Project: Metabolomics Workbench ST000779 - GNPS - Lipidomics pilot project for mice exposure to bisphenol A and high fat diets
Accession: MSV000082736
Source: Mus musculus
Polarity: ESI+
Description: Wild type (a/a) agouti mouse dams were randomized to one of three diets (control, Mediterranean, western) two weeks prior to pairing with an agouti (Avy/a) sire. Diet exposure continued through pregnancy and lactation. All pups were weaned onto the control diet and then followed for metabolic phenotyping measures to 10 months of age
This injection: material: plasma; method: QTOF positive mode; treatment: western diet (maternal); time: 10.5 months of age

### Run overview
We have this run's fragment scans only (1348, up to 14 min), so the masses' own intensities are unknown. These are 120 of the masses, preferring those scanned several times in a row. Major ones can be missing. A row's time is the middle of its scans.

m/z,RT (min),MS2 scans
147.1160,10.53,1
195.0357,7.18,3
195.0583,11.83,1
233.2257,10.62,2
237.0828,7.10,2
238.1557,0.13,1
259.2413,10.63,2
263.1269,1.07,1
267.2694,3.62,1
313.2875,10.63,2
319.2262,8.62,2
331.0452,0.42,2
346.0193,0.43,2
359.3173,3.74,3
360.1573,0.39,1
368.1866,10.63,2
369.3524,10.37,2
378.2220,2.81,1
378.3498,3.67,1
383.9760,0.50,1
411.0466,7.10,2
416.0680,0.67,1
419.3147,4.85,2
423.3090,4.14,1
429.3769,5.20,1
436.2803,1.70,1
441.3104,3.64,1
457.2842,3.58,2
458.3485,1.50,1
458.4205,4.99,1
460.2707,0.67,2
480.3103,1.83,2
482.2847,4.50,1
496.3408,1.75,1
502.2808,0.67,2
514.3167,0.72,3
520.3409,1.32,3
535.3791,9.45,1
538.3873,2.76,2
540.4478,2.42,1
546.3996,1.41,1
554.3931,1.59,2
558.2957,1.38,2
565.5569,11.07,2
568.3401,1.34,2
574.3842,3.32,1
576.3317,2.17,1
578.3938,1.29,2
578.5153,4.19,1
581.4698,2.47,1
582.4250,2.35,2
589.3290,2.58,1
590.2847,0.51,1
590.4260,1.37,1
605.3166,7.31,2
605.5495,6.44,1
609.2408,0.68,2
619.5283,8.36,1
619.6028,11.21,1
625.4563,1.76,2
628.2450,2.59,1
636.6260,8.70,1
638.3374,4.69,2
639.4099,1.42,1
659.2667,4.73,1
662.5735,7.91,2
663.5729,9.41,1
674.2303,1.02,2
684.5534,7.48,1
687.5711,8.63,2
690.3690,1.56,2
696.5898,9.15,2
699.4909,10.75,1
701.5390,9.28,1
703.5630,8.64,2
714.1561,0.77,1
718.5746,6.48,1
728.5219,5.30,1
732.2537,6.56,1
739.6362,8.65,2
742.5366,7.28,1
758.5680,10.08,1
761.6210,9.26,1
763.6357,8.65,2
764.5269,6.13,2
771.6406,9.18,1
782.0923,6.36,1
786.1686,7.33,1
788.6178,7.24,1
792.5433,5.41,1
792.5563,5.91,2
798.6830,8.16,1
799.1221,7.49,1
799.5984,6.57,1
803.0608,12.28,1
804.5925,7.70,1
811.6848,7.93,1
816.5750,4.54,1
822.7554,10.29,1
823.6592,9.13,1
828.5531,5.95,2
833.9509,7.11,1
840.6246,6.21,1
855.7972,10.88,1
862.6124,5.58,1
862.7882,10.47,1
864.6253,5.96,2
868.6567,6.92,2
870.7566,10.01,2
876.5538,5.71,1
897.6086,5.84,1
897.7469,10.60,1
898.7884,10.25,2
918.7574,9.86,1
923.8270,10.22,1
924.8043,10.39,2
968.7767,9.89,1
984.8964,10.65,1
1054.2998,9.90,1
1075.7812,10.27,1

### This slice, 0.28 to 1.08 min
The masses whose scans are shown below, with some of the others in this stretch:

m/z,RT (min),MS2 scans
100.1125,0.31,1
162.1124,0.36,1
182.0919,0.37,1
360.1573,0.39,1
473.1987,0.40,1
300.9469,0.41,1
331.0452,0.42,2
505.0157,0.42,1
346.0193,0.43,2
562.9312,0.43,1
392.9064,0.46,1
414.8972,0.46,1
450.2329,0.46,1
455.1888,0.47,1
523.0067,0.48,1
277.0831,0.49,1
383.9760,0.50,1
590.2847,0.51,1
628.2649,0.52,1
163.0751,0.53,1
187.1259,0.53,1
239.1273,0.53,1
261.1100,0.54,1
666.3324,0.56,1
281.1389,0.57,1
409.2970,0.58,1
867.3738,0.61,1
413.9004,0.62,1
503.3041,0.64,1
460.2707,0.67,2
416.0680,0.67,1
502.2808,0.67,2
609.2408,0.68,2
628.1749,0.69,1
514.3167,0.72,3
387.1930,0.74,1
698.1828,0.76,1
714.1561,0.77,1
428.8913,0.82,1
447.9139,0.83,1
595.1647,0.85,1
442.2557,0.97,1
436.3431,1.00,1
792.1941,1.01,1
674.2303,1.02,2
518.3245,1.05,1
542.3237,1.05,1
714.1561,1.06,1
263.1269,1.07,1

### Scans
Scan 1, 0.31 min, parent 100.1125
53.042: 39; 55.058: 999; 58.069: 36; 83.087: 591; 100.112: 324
Composition C6H14N+; not identified further. Some main peaks are unassigned, so the spectrum may be mixed.

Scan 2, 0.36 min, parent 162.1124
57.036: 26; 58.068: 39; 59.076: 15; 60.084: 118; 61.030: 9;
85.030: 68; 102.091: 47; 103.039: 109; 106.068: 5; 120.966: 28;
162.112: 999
Best ion formula, uncertain: C7H16NO3+. The call may need more than this one scan.

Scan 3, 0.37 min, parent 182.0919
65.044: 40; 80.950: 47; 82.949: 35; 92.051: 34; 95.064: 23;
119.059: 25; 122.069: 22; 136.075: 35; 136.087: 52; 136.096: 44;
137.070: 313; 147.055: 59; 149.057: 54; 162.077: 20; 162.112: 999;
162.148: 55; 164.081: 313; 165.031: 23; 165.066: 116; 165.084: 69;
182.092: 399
Best ion formula, uncertain: C8H12N3O2+. The call may need more than this one scan.

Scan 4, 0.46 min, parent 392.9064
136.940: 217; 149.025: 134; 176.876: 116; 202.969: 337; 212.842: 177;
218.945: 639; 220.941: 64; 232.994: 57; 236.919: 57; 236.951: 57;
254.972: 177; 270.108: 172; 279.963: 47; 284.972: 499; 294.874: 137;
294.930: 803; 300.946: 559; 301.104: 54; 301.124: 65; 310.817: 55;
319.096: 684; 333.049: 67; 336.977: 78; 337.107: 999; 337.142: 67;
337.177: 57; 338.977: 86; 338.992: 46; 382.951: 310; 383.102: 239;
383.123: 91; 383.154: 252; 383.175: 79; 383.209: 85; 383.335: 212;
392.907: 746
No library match. No confident formula. Neutral losses: H3PO4 to 294.930, C6H12O6 to 212.842.

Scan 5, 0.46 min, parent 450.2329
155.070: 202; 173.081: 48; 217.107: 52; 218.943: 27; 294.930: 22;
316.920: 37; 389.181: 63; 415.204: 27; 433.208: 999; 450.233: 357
Likely 1,4,7,14,17,20-hexaoxacyclohexacosane-8,13,21,26-tetrone, O=C1CCCCC(=O)OCCOCCOC(=O)CCCCC(=O)OCCOCCO1 (C20H32O10, [M+NH4]+). Likely class: Carboxylic acids and derivatives.
Possible structures for C20H32O10 [M+NH4]+ (probability):
1,4,7,14,17,20-hexaoxacyclohexacosane-8,13,21,26-tetrone, O=C1CCCCC(=O)OCCOCCOC(=O)CCCCC(=O)OCCOCCO1 0.73
not listed 0.27
Fragment ions:
155.070 C8H11O3+
173.081 C8H13O4+
217.107 C10H17O5+
389.181 C18H29O9+ loss of C2H7NO
433.208 C20H33O10+ loss of NH3
450.233 C20H36NO10+ precursor

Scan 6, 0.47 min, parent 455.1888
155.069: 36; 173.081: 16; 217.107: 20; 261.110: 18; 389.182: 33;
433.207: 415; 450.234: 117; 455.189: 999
Appears at about the same time as scan 5, and together they fit one molecule, C20H32O10, as [M+NH4]+ there and [M+Na]+ here. The ion is then C20H32NaO10+.

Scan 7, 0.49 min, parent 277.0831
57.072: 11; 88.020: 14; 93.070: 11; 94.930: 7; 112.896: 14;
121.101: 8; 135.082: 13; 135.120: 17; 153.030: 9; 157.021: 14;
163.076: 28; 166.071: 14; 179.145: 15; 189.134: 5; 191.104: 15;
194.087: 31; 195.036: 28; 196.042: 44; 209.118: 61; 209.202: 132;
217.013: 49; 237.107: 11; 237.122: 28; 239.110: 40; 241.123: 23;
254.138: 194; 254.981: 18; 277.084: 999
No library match. No confident formula. Fragments with one fitting formula: 135.082 C9H11O+, 93.070 C7H9+.

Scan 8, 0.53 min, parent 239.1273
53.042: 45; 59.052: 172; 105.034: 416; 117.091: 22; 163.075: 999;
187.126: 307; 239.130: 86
Ion C13H19O4+, likely [M+H]+ of C13H18O4; structure open. Likely class: Benzene and substituted derivatives.
Fragment ions:
105.034 C7H5O+
163.075 C10H11O2+ loss of C3H8O2
239.130 C13H19O4+ precursor

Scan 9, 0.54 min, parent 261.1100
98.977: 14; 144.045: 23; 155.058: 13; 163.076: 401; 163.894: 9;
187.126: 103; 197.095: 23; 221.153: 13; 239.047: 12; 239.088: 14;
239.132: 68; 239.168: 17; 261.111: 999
Elutes with scan 8, and together they fit one molecule, C13H18O4, as [M+H]+ there and [M+Na]+ here. So this ion is probably C13H18NaO4+.
Fragment ions:
163.076 C10H11O2+ loss of C3H7NaO2
197.095 C12H14NaO+ loss of CH2O2 + H2O
261.111 C13H18NaO4+ precursor

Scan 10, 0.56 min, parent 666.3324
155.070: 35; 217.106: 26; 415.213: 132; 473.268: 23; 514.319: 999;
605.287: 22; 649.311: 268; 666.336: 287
Best ion formula, uncertain: C30H52NO15+. This scan alone may not settle the call.
Fragment ions:
514.319 C27H46O9+•
649.311 C30H49O15+ loss of NH3
666.336 C30H52NO15+ precursor

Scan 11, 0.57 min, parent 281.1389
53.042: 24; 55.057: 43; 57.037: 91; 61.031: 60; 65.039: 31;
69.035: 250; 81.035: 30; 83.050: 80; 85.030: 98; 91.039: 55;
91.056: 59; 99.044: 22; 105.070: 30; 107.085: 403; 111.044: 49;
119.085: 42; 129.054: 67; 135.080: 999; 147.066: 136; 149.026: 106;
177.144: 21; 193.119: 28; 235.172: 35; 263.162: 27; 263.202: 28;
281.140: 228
Best ion formula, uncertain: C15H21O5+. The call may need more than this one scan.
Fragment ions:
83.050 C5H7O+
91.039 C3H7O3+
111.044 C6H7O2+
129.054 C6H9O3+
135.080 C9H11O+
147.066 C6H11O4+
281.140 C15H21O5+ precursor

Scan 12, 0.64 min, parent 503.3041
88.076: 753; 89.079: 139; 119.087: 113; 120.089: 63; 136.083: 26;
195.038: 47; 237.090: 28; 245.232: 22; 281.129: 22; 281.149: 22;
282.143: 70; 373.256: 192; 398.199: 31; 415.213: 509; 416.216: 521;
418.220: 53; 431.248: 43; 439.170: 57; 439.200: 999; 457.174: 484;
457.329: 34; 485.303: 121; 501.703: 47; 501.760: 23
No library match. No confident formula. Fragments with one fitting formula: 119.087 C9H11+, 88.076 C4H10NO+.

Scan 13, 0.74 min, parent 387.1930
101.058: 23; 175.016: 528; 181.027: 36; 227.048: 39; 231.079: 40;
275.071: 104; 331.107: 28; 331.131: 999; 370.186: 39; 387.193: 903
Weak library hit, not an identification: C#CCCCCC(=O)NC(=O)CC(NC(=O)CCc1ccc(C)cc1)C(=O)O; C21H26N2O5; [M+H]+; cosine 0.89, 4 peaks. Formula candidates: C13H33N4O5P2+, score 0.09. Neutral losses: C4H8 to 331.131.

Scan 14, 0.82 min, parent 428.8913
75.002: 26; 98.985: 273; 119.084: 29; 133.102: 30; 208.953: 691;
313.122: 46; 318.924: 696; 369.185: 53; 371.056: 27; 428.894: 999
Composition C9H16Cl6O4P+; not identified further.

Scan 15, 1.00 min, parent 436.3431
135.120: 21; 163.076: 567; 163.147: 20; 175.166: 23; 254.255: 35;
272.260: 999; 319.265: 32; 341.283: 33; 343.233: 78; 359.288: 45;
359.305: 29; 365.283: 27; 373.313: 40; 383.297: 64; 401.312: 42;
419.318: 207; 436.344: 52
Composition C26H46NO4+; not identified further.
Fragment ions:
163.076 C10H11O2+
272.260 C16H34NO2+
373.313 C25H41O2+ loss of CH5NO2
383.297 C26H39O2+ loss of 2 H2O + NH3
419.318 C26H43O4+ loss of NH3
436.344 C26H46NO4+ precursor

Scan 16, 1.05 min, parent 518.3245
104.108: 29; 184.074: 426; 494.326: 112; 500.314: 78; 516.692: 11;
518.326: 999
LPC 18:3, C26H48NO7P, [M+H]+; lysophosphatidylcholine by its class-specific fragments.
Fragment ions:
104.108 C5H14NO+
184.074 C5H15NO4P+
500.314 C26H47NO6P+ loss of H2O
518.326 C26H49NO7P+ precursor

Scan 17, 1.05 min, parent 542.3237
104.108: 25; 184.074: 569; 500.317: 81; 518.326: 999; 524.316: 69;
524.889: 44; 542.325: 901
LPC 20:5, C28H48NO7P, [M+H]+; lysophosphatidylcholine by its class-specific fragments.
Fragment ions:
184.074 C5H15NO4P+
500.317 C26H47NO6P+ loss of C2H2O
524.316 C28H47NO6P+ loss of H2O
542.325 C28H49NO7P+ precursor

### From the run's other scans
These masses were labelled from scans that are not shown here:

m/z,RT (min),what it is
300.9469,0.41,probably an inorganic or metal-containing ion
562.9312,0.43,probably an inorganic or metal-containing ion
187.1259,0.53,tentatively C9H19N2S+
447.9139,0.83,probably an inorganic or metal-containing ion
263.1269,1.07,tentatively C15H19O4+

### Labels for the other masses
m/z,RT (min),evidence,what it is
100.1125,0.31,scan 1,probably C6H14N+ (the spectrum may be mixed)
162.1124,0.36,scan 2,tentatively C7H16NO3+
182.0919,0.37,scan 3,tentatively C8H12N3O2+
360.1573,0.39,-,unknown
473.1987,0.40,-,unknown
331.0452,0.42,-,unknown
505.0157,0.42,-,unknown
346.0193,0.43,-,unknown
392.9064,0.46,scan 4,unknown
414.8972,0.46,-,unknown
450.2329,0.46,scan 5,"likely 1,4,7,14,17,20-hexaoxacyclohexacosane-8,13,21,26-tetrone, C20H32O10 [M+NH4]+, usually a lab contaminant"
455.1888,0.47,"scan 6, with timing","probably [M+Na]+ of the molecule that gives 450.2329 (C20H32O10), usually a lab contaminant"
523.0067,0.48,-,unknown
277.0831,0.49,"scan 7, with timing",probably [M+K]+ of the molecule that gives 239.1273 (C13H18O4)
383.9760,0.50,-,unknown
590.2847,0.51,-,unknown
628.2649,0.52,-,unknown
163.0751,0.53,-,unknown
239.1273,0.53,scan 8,probably C13H18O4 [M+H]+
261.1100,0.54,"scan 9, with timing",probably [M+Na]+ of the molecule that gives 239.1273 (C13H18O4)
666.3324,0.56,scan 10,tentatively C30H52NO15+
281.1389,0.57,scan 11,tentatively C15H21O5+
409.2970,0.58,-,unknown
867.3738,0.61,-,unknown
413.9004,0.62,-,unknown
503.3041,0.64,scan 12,unknown
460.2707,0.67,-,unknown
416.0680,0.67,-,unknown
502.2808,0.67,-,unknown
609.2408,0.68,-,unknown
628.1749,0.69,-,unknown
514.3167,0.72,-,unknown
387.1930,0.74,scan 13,unknown
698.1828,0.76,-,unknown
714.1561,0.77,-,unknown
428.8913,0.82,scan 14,probably C9H16Cl6O4P+
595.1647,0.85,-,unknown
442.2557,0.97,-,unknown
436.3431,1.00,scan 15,C26H46NO4+
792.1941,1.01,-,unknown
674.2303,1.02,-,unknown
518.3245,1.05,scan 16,"LPC 18:3, C26H48NO7P [M+H]+"
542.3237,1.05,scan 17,"LPC 20:5, C28H48NO7P [M+H]+"
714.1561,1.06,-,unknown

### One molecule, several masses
- At 0.46 min, 2 masses probably come from one molecule, likely 1,4,7,14,17,20-hexaoxacyclohexacosane-8,13,21,26-tetrone (C20H32O10), usually a lab contaminant: 450.2329 [M+NH4]+ and 455.1888 [M+Na]+.
- At 0.53 min, 3 masses probably come from one molecule, C13H18O4: 239.1273 [M+H]+, 261.1100 [M+Na]+ and 277.0831 [M+K]+.